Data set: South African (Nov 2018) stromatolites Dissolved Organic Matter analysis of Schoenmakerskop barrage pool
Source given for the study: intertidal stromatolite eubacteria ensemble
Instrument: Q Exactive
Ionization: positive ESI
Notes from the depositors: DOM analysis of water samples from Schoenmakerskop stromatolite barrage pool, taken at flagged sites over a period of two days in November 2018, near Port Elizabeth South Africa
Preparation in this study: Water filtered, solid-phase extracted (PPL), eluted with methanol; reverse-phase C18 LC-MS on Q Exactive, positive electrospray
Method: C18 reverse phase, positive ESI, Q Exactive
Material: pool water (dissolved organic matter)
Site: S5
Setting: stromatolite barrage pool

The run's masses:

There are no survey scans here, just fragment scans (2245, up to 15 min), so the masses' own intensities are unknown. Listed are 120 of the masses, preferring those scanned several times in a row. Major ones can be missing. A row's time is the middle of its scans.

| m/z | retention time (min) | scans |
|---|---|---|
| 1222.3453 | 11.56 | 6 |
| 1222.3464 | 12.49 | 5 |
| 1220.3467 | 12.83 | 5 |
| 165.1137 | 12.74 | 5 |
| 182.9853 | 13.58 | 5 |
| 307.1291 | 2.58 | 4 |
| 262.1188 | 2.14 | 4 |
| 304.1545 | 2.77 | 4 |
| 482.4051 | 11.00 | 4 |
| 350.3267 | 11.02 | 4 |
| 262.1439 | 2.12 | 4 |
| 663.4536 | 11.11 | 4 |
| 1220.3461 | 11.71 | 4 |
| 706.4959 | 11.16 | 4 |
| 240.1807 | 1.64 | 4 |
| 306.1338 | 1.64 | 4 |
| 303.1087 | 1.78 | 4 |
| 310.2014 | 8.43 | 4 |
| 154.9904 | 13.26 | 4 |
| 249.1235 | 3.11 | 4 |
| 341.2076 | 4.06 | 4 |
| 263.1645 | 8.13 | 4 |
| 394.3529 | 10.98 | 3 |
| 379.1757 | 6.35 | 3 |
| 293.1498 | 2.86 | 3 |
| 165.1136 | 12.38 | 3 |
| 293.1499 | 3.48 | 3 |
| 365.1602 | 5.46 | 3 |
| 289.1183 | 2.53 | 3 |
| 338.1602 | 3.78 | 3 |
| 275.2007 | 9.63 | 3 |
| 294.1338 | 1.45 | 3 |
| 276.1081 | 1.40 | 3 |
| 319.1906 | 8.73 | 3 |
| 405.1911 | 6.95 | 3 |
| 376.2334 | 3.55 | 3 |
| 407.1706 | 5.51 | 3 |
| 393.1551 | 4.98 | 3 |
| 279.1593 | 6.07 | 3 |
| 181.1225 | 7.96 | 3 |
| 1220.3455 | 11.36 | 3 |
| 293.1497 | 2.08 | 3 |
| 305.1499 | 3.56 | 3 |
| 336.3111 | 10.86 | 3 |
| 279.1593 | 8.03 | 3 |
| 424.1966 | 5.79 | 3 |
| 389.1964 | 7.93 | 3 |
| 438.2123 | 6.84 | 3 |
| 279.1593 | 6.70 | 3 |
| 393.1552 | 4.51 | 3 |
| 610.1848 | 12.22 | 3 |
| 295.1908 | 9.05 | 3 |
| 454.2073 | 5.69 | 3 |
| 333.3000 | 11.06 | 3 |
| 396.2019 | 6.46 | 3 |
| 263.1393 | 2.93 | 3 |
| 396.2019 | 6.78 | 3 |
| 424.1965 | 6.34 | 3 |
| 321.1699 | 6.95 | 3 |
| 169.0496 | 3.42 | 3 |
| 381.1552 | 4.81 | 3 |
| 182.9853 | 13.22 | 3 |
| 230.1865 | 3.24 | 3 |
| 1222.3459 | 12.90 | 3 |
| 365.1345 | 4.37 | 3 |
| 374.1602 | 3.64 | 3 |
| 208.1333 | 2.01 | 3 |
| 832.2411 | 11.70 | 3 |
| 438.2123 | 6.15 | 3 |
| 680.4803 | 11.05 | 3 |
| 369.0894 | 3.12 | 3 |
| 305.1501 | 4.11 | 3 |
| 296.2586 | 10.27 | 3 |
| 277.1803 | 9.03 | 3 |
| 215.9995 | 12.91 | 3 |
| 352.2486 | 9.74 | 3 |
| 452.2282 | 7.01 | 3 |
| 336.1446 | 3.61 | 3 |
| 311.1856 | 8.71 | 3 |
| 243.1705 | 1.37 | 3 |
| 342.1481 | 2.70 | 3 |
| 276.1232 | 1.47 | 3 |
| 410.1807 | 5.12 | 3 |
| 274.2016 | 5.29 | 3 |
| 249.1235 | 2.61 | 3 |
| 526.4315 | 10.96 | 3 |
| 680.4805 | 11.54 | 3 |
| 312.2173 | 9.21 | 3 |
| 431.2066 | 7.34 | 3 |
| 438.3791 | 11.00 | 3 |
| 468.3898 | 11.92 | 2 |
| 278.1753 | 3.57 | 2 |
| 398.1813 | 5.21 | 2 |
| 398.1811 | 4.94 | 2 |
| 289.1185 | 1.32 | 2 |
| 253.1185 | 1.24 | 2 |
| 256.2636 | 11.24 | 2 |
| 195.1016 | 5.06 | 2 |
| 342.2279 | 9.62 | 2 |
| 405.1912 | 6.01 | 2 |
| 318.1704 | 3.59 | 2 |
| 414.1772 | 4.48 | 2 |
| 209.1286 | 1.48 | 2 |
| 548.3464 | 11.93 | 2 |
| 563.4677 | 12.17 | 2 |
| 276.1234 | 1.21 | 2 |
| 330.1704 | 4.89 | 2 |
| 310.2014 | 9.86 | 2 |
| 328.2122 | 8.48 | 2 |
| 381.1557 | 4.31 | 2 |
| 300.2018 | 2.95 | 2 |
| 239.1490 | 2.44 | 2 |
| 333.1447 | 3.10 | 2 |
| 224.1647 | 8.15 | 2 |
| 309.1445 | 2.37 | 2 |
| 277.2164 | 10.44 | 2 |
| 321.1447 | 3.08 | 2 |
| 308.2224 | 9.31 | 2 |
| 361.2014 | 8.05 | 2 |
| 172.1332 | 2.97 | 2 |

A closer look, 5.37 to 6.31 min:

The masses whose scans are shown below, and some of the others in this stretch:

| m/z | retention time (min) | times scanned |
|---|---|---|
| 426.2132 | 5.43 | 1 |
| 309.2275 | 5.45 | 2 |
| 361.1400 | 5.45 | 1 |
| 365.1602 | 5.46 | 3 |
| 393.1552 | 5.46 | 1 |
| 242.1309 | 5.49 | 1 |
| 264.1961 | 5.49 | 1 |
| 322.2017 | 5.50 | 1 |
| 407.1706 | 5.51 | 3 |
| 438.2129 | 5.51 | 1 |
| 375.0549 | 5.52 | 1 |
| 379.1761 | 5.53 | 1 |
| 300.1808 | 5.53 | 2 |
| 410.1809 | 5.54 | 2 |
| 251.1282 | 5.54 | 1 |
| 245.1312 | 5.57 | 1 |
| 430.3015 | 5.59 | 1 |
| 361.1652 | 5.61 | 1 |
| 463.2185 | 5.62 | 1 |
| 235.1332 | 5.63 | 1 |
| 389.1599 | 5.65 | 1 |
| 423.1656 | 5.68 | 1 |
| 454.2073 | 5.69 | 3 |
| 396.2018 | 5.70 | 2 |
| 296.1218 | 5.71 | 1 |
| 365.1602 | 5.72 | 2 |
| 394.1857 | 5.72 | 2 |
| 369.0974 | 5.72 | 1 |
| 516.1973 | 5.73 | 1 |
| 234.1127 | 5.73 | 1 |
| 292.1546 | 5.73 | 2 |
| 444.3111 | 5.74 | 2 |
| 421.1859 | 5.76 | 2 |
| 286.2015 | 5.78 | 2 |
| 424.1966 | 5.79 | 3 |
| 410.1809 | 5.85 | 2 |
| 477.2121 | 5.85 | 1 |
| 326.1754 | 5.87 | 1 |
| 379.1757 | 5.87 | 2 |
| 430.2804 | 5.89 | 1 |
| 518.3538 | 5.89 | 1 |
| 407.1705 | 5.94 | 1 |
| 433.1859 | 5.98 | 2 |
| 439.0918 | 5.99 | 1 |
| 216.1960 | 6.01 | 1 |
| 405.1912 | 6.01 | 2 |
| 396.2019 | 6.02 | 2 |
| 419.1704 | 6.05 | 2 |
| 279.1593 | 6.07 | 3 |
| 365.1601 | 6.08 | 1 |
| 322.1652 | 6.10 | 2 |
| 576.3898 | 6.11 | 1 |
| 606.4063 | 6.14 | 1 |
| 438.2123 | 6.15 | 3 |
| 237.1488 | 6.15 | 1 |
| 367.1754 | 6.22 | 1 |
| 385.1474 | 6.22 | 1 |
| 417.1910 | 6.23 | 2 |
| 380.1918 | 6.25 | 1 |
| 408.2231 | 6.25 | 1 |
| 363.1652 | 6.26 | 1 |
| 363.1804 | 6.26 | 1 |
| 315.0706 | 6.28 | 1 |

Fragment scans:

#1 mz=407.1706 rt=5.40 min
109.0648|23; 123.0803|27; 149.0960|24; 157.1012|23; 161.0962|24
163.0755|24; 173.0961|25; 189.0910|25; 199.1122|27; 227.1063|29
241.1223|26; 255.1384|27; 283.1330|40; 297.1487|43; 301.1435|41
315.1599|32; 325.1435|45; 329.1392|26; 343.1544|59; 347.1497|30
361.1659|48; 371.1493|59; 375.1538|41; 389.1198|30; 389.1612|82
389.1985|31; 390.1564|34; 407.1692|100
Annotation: Ion C21H27O8+, likely [M+H]+ of C21H26O8; structure open. (p = 0.84).
Annotated peaks:
m/z 109.0648 C7H9O+
m/z 149.0960 C10H13O+
m/z 157.1012 C12H13+
m/z 161.0962 C11H13O+
m/z 163.0755 C10H11O2+
m/z 173.0961 C12H13O+
m/z 189.0910 C12H13O2+
m/z 199.1122 C14H15O+
m/z 227.1063 C15H15O2+ (loss of C6H12O6)
m/z 241.1223 C16H17O2+ (loss of C5H10O6)
m/z 255.1384 C17H19O2+ (loss of C4H8O6)
m/z 283.1330 C18H19O3+ (loss of C3H8O5)
m/z 297.1487 C19H21O3+ (loss of C2H6O5)
m/z 301.1435 C18H21O4+ (loss of C3H6O4)
m/z 315.1599 C19H23O4+ (loss of C2H4O4)
m/z 325.1435 C20H21O4+
m/z 329.1392 C19H21O5+ (loss of C2H6O3)
m/z 343.1544 C20H23O5+ (loss of CH2O2 + H2O)
m/z 347.1497 C19H23O6+ (loss of C2H4O2)
m/z 371.1493 C21H23O6+ (loss of 2 H2O)
m/z 407.1692 C21H27O8+ (precursor)

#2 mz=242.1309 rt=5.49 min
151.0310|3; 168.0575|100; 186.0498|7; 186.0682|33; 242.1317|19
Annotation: [M+H]+ of C13H20ClNO; best candidate, uncertain: threo-Dihydrobupropion, CC(NC(C)(C)C)C(O)c1cccc(Cl)c1. (p = 0.69).
Annotated peaks:
m/z 168.0575 C9H11ClN+ (loss of C4H10O)
m/z 186.0682 C9H13ClNO+ (loss of C4H8)
m/z 242.1317 C13H21ClNO+ (precursor)
Candidates for C13H20ClNO [M+H]+, with the chance of each:
threo-Dihydrobupropion, CC(NC(C)(C)C)C(O)c1cccc(Cl)c1: 0.69
other: 0.31

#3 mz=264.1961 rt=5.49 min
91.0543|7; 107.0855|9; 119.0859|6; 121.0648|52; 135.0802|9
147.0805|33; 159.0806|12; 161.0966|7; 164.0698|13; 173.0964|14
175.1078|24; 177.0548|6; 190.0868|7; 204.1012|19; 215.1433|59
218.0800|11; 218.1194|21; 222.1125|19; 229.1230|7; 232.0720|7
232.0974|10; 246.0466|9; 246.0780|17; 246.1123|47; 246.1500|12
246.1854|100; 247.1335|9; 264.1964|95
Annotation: Tentative composition C16H26NO2+. This spectrum alone may not be enough to confirm it. (p = 0.53).
Annotated peaks:
m/z 91.0543 C7H7+ (loss of C9H19NO2)
m/z 107.0855 C8H11+ (loss of C8H15NO2)
m/z 119.0859 C9H11+ (loss of C7H15NO2)
m/z 121.0648 C8H9O+ (loss of C8H17NO)
m/z 147.0805 C10H11O+ (loss of C6H15NO)
m/z 161.0966 C11H13O+ (loss of C5H13NO)
m/z 164.0698 C9H10NO2+ (loss of C7H16)
m/z 215.1433 C15H19O+
m/z 246.1854 C16H24NO+ (loss of H2O)
m/z 264.1964 C16H26NO2+ (precursor)

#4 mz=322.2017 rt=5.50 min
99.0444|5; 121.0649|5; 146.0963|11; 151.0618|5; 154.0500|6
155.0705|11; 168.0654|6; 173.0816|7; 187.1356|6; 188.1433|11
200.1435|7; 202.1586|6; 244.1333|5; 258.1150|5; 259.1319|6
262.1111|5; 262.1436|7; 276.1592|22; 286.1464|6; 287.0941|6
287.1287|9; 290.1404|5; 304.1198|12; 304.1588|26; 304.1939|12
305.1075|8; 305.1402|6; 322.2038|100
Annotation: Precursor loses C2H6O to 276.1592. By mass alone: 168.0654 C8H10NO3+, 155.0705 C8H11O3+, 154.0500 C7H8NO3+, 146.0963 C10H12N+, 121.0649 C8H9O+, 99.0444 C5H7O2+.

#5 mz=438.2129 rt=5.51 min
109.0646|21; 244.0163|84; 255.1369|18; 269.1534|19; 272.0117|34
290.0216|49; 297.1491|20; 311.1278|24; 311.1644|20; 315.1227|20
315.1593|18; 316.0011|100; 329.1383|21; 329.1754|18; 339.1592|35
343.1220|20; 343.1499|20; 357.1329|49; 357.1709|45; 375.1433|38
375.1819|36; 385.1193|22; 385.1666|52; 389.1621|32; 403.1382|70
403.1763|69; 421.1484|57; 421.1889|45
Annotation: Ion C22H32NO8+, likely [M+NH4]+ of C22H28O8; structure open.

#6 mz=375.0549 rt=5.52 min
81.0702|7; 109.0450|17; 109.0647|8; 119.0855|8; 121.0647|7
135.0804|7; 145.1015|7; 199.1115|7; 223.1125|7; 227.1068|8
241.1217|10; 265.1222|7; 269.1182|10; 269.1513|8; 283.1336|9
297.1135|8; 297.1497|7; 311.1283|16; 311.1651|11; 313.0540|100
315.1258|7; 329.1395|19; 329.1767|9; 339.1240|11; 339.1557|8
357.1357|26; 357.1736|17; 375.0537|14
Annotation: Tentative composition C18H13ClFN2O4+. (p = 0.54).
Annotated peaks:
m/z 81.0702 C6H9+
m/z 109.0450 C7H6F+
m/z 109.0647 C7H9O+
m/z 121.0647 C8H9O+
m/z 313.0540 C17H11ClFN2O+ (loss of CH2O3)
m/z 375.0537 C18H13ClFN2O4+ (precursor)

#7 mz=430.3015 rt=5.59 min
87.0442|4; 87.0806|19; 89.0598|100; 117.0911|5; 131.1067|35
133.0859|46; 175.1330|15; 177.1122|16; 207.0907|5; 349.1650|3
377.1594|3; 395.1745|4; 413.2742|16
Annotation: [M+NH4]+ of C19H40O9; best candidate, uncertain: CCCOCCOCCOCCOCCOCCOCCOCCOCCO. (p = 0.54).
Annotated peaks:
m/z 87.0442 C4H7O2+
m/z 87.0806 C5H11O+
m/z 89.0598 C4H9O2+
m/z 117.0911 C6H13O2+
m/z 131.1067 C7H15O2+
m/z 175.1330 C9H19O3+
m/z 177.1122 C8H17O4+
m/z 413.2742 C19H41O9+ (loss of NH3)
Candidates for C19H40O9 [M+NH4]+, with the chance of each:
CCCOCCOCCOCCOCCOCCOCCOCCOCCO: 0.54
CC(C)OCCOCCOCCOCCOCCOCCOCCOCCO: 0.07
other: 0.39

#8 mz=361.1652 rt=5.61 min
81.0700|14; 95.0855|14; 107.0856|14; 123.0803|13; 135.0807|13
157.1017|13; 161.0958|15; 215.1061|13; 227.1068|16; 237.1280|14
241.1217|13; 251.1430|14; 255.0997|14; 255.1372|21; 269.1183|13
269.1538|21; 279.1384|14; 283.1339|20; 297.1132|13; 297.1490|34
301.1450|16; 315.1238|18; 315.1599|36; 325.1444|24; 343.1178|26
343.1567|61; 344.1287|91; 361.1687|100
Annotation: Precursor loses 2 H2O to 325.1444, CH2O2 to 315.1599, C2H6O to 315.1238, CH2O2 + H2O to 297.1490. By mass alone: 107.0856 C8H11+, 95.0855 C7H11+, 81.0700 C6H9+.

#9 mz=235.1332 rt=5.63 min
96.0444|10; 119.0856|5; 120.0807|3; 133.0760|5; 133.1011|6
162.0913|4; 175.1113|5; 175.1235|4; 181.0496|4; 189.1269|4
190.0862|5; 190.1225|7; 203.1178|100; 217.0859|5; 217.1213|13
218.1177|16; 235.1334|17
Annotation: Ion formula C14H19O3+; adduct and structure open. A better scan would help confirm this. Much of the strong signal is not assigned to this ion.

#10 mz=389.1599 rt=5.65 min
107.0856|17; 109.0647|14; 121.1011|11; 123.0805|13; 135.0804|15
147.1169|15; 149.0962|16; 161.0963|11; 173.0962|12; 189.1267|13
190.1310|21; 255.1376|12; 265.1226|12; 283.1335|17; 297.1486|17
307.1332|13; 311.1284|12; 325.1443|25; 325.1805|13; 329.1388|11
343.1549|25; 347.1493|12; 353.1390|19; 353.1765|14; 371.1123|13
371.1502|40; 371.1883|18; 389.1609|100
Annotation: Ion formula C21H25O7+; adduct and structure open. (p = 0.98).
Annotated peaks:
m/z 107.0856 C8H11+
m/z 109.0647 C7H9O+
m/z 147.1169 C11H15+
m/z 149.0962 C10H13O+
m/z 161.0963 C11H13O+
m/z 173.0962 C12H13O+
m/z 189.1267 C13H17O+
m/z 255.1376 C17H19O2+ (loss of C4H6O5)
m/z 265.1226 C18H17O2+ (loss of C3H8O5)
m/z 283.1335 C18H19O3+ (loss of C3H6O4)
m/z 297.1486 C19H21O3+ (loss of C2H4O4)
m/z 307.1332 C20H19O3+
m/z 311.1284 C19H19O4+ (loss of C2H6O3)
m/z 325.1443 C20H21O4+ (loss of CH2O2 + H2O)
m/z 329.1388 C19H21O5+ (loss of C2H4O2)
m/z 343.1549 C20H23O5+ (loss of CH2O2)
m/z 347.1493 C19H23O6+ (loss of C2H2O)
m/z 353.1390 C21H21O5+ (loss of 2 H2O)
m/z 389.1609 C21H25O7+ (precursor)

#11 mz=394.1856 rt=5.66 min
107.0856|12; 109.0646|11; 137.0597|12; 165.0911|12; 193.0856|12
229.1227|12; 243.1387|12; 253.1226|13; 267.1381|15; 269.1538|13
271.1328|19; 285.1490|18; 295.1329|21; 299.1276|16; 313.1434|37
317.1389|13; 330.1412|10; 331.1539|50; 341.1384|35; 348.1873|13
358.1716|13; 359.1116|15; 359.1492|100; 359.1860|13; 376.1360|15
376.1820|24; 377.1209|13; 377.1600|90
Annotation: Ranked ion formulas (unconfirmed): C20H28NO7+ 0.71. Top candidate: [M+NH4]+ of C20H24O7. Assuming C20H28NO7+: assigned product ions: 377.1600 C20H25O7+, 359.1492 C20H23O6+, 341.1384 C20H21O5+, 331.1539 C19H23O5+, 317.1389 C18H21O5+, 313.1434 C19H21O4+, 299.1276 C18H19O4+, 295.1329 C19H19O3+, 285.1490 C18H21O3+, 271.1328 C17H19O3+, 269.1538 C18H21O2+, 267.1381 C18H19O2+, 253.1226 C17H17O2+, 243.1387 C16H19O2+, 229.1227 C15H17O2+, 193.0856 C11H13O3+, 165.0911 C10H13O2+, 137.0597 C8H9O2+, 109.0646 C7H9O+, 107.0856 C8H11+. Precursor loses H2O + NH3 to 359.1492.

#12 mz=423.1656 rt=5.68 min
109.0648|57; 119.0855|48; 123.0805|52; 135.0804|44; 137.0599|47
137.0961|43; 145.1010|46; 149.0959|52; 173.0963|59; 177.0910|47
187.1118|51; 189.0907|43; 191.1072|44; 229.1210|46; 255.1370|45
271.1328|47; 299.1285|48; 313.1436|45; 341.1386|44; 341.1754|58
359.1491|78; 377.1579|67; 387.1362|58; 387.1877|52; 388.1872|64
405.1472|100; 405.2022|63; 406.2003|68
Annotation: Tentative composition C21H27O9+. (p = 0.62).
Annotated peaks:
m/z 109.0648 C7H9O+
m/z 119.0855 C9H11+
m/z 137.0599 C8H9O2+
m/z 137.0961 C9H13O+
m/z 145.1010 C11H13+
m/z 149.0959 C10H13O+
m/z 173.0963 C12H13O+
m/z 177.0910 C11H13O2+
m/z 187.1118 C13H15O+
m/z 189.0907 C12H13O2+
m/z 191.1072 C12H15O2+
m/z 255.1370 C17H19O2+ (loss of C4H8O7)
m/z 271.1328 C17H19O3+ (loss of C4H8O6)
m/z 299.1285 C18H19O4+ (loss of C3H8O5)
m/z 313.1436 C19H21O4+ (loss of C2H6O5)
m/z 341.1386 C20H21O5+
m/z 359.1491 C20H23O6+ (loss of CH2O2 + H2O)

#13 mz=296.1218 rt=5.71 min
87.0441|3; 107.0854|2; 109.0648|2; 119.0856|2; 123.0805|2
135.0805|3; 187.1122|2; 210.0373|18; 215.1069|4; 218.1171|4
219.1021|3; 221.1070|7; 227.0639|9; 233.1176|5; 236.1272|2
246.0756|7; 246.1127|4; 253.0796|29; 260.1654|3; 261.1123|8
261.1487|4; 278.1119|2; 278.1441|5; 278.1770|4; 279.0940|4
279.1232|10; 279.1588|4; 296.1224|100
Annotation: [M+H]+ of C17H17N3S, probably c1ccc2c(c1)N=C(N1CCNCC1)c1ccccc1S2.

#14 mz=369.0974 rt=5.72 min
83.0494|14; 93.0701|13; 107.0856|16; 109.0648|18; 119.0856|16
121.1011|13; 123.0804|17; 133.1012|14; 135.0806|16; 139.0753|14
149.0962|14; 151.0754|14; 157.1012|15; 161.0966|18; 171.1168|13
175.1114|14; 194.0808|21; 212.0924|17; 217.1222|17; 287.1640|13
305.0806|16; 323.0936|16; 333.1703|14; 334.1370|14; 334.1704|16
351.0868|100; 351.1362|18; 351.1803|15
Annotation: Ion formula C20H17O7+; adduct and structure open. A better scan would help confirm this.

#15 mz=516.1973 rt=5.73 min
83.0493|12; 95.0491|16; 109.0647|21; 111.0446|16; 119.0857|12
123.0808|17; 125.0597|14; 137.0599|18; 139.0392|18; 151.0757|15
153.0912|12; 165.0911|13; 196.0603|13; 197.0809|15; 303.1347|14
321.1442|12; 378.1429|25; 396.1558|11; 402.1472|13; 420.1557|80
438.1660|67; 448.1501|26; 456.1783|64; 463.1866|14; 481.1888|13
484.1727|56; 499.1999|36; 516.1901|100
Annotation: By mass alone: 165.0911 C10H13O2+, 153.0912 C9H13O2+, 151.0757 C9H11O2+, 139.0392 C7H7O3+, 137.0599 C8H9O2+, 125.0597 C7H9O2+, 119.0857 C9H11+, 111.0446 C6H7O2+, 109.0647 C7H9O+, 95.0491 C6H7O+, 83.0493 C5H7O+.

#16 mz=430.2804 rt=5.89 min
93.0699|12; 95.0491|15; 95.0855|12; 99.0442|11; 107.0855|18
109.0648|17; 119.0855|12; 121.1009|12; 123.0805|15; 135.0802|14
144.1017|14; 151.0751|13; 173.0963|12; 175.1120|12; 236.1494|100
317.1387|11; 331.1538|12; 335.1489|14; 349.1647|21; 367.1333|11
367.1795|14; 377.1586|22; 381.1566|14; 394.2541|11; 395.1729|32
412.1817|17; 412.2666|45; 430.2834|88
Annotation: By mass alone: 144.1017 C7H14NO2+, 119.0855 C9H11+, 109.0648 C7H9O+, 107.0855 C8H11+, 99.0442 C5H7O2+, 95.0855 C7H11+, 95.0491 C6H7O+, 93.0699 C7H9+.

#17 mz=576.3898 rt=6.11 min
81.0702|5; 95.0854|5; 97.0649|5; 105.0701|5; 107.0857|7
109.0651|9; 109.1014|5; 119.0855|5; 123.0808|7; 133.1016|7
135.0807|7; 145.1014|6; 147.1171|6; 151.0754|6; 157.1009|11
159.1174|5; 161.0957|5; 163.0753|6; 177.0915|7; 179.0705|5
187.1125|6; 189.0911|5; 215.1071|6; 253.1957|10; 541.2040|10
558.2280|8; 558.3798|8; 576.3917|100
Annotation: Ion C33H54NO7+, likely [M+H]+ of C33H53NO7; structure open. (p = 0.84).
Annotated peaks:
m/z 81.0702 C6H9+
m/z 95.0854 C7H11+
m/z 97.0649 C6H9O+
m/z 105.0701 C8H9+
m/z 107.0857 C8H11+
m/z 109.0651 C7H9O+
m/z 109.1014 C8H13+
m/z 119.0855 C9H11+
m/z 145.1014 C11H13+
m/z 147.1171 C11H15+
m/z 151.0754 C9H11O2+
m/z 157.1009 C12H13+
m/z 159.1174 C12H15+
m/z 161.0957 C11H13O+
m/z 163.0753 C10H11O2+
m/z 177.0915 C11H13O2+
m/z 179.0705 C10H11O3+
m/z 187.1125 C13H15O+
m/z 189.0911 C12H13O2+
m/z 215.1071 C14H15O2+
m/z 253.1957 C19H25+
m/z 558.3798 C33H52NO6+ (loss of H2O)
m/z 576.3917 C33H54NO7+ (precursor)

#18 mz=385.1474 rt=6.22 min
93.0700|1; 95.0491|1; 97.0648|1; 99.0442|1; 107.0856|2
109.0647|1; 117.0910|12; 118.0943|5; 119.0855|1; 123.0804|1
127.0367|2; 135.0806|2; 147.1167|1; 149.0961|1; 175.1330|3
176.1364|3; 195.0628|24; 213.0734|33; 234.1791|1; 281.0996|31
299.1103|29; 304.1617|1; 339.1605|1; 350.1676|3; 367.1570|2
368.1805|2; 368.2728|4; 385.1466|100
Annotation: [M+Na]+ of C16H26O9; a weak lead is CC(O)CC(=O)OC(C)CC(=O)OC(C)CC(=O)OC(C)CC(=O)O or something close to it. (p = 0.51).
Annotated peaks:
m/z 107.0856 C8H11+
m/z 117.0910 C6H13O2+
m/z 119.0855 C9H11+
m/z 127.0367 C4H8NaO3+
m/z 175.1330 C9H19O3+
m/z 195.0628 C8H12NaO4+ (loss of C8H14O5)
m/z 213.0734 C8H14NaO5+ (loss of C8H12O4)
m/z 281.0996 C12H18NaO6+ (loss of C4H8O3)
m/z 299.1103 C12H20NaO7+ (loss of C4H6O2)
m/z 385.1466 C16H26NaO9+ (precursor)
Candidates for C16H26O9 [M+Na]+, with the chance of each:
CC(O)CC(=O)OC(C)CC(=O)OC(C)CC(=O)OC(C)CC(=O)O: 0.40
other: 0.60

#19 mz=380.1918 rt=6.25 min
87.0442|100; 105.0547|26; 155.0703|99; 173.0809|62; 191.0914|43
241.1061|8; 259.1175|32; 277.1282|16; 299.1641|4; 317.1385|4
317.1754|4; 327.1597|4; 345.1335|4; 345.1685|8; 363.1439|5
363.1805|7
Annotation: Comes out with scan 18, and together they fit one molecule, C16H26O9, as [M+Na]+ there and [M+NH4]+ here. [M+NH4]+ of C16H26O9, probably CC(O)CC(=O)OC(C)CC(=O)OC(C)CC(=O)OC(C)CC(=O)O. (p = 0.71).
Annotated peaks:
m/z 87.0442 C4H7O2+
m/z 105.0547 C4H9O3+
m/z 155.0703 C8H11O3+
m/z 173.0809 C8H13O4+
m/z 191.0914 C8H15O5+ (loss of C8H15NO4)
m/z 259.1175 C12H19O6+ (loss of C4H11NO3)
m/z 277.1282 C12H21O7+ (loss of C4H9NO2)
Candidates for C16H26O9 [M+NH4]+, with the chance of each:
CC(O)CC(=O)OC(C)CC(=O)OC(C)CC(=O)OC(C)CC(=O)O: 0.71
other: 0.29

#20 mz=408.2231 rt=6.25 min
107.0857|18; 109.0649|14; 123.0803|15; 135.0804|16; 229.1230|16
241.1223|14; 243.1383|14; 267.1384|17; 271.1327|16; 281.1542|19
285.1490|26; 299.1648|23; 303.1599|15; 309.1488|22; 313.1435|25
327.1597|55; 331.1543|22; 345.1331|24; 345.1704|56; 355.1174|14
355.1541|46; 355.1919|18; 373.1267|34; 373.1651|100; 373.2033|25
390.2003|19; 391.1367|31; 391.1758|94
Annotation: By mass alone: 109.0649 C7H9O+, 107.0857 C8H11+.

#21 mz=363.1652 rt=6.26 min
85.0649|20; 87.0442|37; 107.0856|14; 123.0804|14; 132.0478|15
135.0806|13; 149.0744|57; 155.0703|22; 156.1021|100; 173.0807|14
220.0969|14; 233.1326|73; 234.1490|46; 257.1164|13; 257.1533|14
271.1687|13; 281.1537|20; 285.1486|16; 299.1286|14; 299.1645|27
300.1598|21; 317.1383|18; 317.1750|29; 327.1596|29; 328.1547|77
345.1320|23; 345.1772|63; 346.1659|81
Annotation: Elutes with scan 19, and the two masses fit one molecule, C16H26O9, as [M+NH4]+ there and [M+H]+ here. So this ion is probably C16H27O9+.

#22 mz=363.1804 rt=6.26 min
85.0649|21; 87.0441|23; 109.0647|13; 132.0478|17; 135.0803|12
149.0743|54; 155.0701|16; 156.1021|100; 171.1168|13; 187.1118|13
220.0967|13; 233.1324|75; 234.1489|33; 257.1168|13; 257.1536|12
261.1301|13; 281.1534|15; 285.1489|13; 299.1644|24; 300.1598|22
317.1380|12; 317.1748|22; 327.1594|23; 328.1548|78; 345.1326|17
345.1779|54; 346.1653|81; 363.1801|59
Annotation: Ion C20H27O6+, likely [M+H]+ of C20H26O6; structure open. (p = 0.93).
Annotated peaks:
m/z 85.0649 C5H9O+
m/z 87.0441 C4H7O2+
m/z 109.0647 C7H9O+
m/z 155.0701 C8H11O3+
m/z 171.1168 C13H15+ (loss of C7H12O6)
m/z 187.1118 C13H15O+ (loss of C7H12O5)
m/z 233.1324 C18H17+
m/z 257.1168 C16H17O3+ (loss of C4H10O3)
m/z 257.1536 C17H21O2+ (loss of C3H6O4)
m/z 281.1534 C19H21O2+
m/z 285.1489 C18H21O3+ (loss of C2H6O3)
m/z 299.1644 C19H23O3+ (loss of CH2O2 + H2O)
m/z 317.1380 C18H21O5+ (loss of C2H6O)
m/z 317.1748 C19H25O4+ (loss of CH2O2)
m/z 327.1594 C20H23O4+ (loss of 2 H2O)
m/z 363.1801 C20H27O6+ (precursor)

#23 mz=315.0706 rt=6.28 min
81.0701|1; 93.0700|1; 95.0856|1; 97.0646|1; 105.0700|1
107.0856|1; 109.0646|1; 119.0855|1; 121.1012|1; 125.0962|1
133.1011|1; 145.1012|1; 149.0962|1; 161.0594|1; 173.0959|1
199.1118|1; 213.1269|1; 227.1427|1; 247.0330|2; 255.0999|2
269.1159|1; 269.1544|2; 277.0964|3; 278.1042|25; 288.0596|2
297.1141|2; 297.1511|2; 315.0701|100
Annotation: By mass alone: 145.1012 C11H13+, 125.0962 C8H13O+, 105.0700 C8H9+, 95.0856 C7H11+.

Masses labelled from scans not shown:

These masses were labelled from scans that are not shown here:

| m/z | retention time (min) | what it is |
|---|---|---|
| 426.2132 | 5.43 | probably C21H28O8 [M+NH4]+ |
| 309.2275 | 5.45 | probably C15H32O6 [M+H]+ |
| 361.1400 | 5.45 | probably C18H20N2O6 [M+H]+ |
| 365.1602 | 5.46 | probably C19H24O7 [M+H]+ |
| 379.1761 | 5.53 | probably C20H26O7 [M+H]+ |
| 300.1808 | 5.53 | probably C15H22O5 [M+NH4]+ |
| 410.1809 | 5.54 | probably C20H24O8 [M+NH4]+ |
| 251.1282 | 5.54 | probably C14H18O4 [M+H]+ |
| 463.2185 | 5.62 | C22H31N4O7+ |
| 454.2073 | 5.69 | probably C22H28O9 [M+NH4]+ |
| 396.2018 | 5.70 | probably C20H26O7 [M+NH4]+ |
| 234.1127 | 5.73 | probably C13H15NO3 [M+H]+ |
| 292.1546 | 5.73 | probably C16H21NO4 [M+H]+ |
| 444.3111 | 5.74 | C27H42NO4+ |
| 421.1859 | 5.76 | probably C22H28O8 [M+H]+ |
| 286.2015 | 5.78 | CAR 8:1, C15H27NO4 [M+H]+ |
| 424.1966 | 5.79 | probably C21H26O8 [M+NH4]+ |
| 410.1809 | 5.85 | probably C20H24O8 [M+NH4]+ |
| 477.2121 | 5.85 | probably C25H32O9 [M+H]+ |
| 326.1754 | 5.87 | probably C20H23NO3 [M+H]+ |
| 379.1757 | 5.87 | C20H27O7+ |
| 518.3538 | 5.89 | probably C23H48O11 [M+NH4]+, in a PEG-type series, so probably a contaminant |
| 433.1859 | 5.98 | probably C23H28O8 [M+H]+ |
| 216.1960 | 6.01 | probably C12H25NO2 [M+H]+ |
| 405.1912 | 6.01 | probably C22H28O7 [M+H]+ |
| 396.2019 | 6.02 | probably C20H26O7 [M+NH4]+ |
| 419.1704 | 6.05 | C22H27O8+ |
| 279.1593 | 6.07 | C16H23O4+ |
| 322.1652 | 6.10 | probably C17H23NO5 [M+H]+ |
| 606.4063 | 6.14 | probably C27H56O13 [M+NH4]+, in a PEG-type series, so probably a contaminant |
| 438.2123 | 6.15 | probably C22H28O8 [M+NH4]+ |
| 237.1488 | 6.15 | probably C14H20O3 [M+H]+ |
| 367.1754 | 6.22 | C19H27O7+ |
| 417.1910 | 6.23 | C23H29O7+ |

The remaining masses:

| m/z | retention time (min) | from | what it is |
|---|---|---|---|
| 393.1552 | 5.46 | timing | probably [M+H]+ of the molecule that gives 410.1809 (C20H24O8) |
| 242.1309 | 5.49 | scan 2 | tentatively threo-Dihydrobupropion, C13H20ClNO [M+H]+ |
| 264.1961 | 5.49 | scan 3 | tentatively C16H26NO2+ |
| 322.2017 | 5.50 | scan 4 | unlabelled |
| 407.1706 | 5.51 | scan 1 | probably C21H26O8 [M+H]+ |
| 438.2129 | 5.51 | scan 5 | probably C22H28O8 [M+NH4]+ |
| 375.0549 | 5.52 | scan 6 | tentatively C18H13ClFN2O4+ |
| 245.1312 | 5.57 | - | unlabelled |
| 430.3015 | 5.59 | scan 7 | tentatively CCCOCCOCCOCCOCCOCCOCCOCCOCCO, C19H40O9 [M+NH4]+, usually a lab contaminant |
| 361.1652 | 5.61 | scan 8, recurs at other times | unlabelled (perhaps background, or a peak's tail) |
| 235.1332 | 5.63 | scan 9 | probably C14H19O3+ (the spectrum may be mixed) |
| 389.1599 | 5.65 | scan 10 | C21H25O7+ |
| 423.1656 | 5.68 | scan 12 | tentatively C21H27O9+ |
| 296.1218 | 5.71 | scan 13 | likely c1ccc2c(c1)N=C(N1CCNCC1)c1ccccc1S2, C17H17N3S [M+H]+ |
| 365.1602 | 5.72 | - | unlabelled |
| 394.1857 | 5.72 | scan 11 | unlabelled |
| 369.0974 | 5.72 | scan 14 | probably C20H17O7+ |
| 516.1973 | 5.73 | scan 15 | unlabelled |
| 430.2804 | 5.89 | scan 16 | unlabelled |
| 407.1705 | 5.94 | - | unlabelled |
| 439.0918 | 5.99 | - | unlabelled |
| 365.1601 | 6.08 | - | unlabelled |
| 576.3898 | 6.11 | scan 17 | probably C33H53NO7 [M+H]+ |
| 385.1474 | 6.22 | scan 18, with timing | probably [M+Na]+ of the molecule that gives 380.1918 (C16H26O9) |
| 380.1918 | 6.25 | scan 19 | likely CC(O)CC(=O)OC(C)CC(=O)OC(C)CC(=O)OC(C)CC(=O)O, C16H26O9 [M+NH4]+ |
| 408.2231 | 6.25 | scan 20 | unlabelled |
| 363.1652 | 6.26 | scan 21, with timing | probably [M+H]+ of the molecule that gives 380.1918 (C16H26O9) |
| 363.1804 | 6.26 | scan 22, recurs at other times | probably C20H26O6 [M+H]+ (perhaps background, or a peak's tail) |
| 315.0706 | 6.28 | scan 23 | unlabelled |

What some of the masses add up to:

- At 5.54 min, 2 masses probably come from one molecule, C20H24O8: 410.1809 [M+NH4]+ and 393.1552 [M+H]+.
- At 6.25 min, 3 masses probably come from one molecule, likely CC(O)CC(=O)OC(C)CC(=O)OC(C)CC(=O)OC(C)CC(=O)O (C16H26O9): 380.1918 [M+NH4]+, 363.1652 [M+H]+ and 385.1474 [M+Na]+.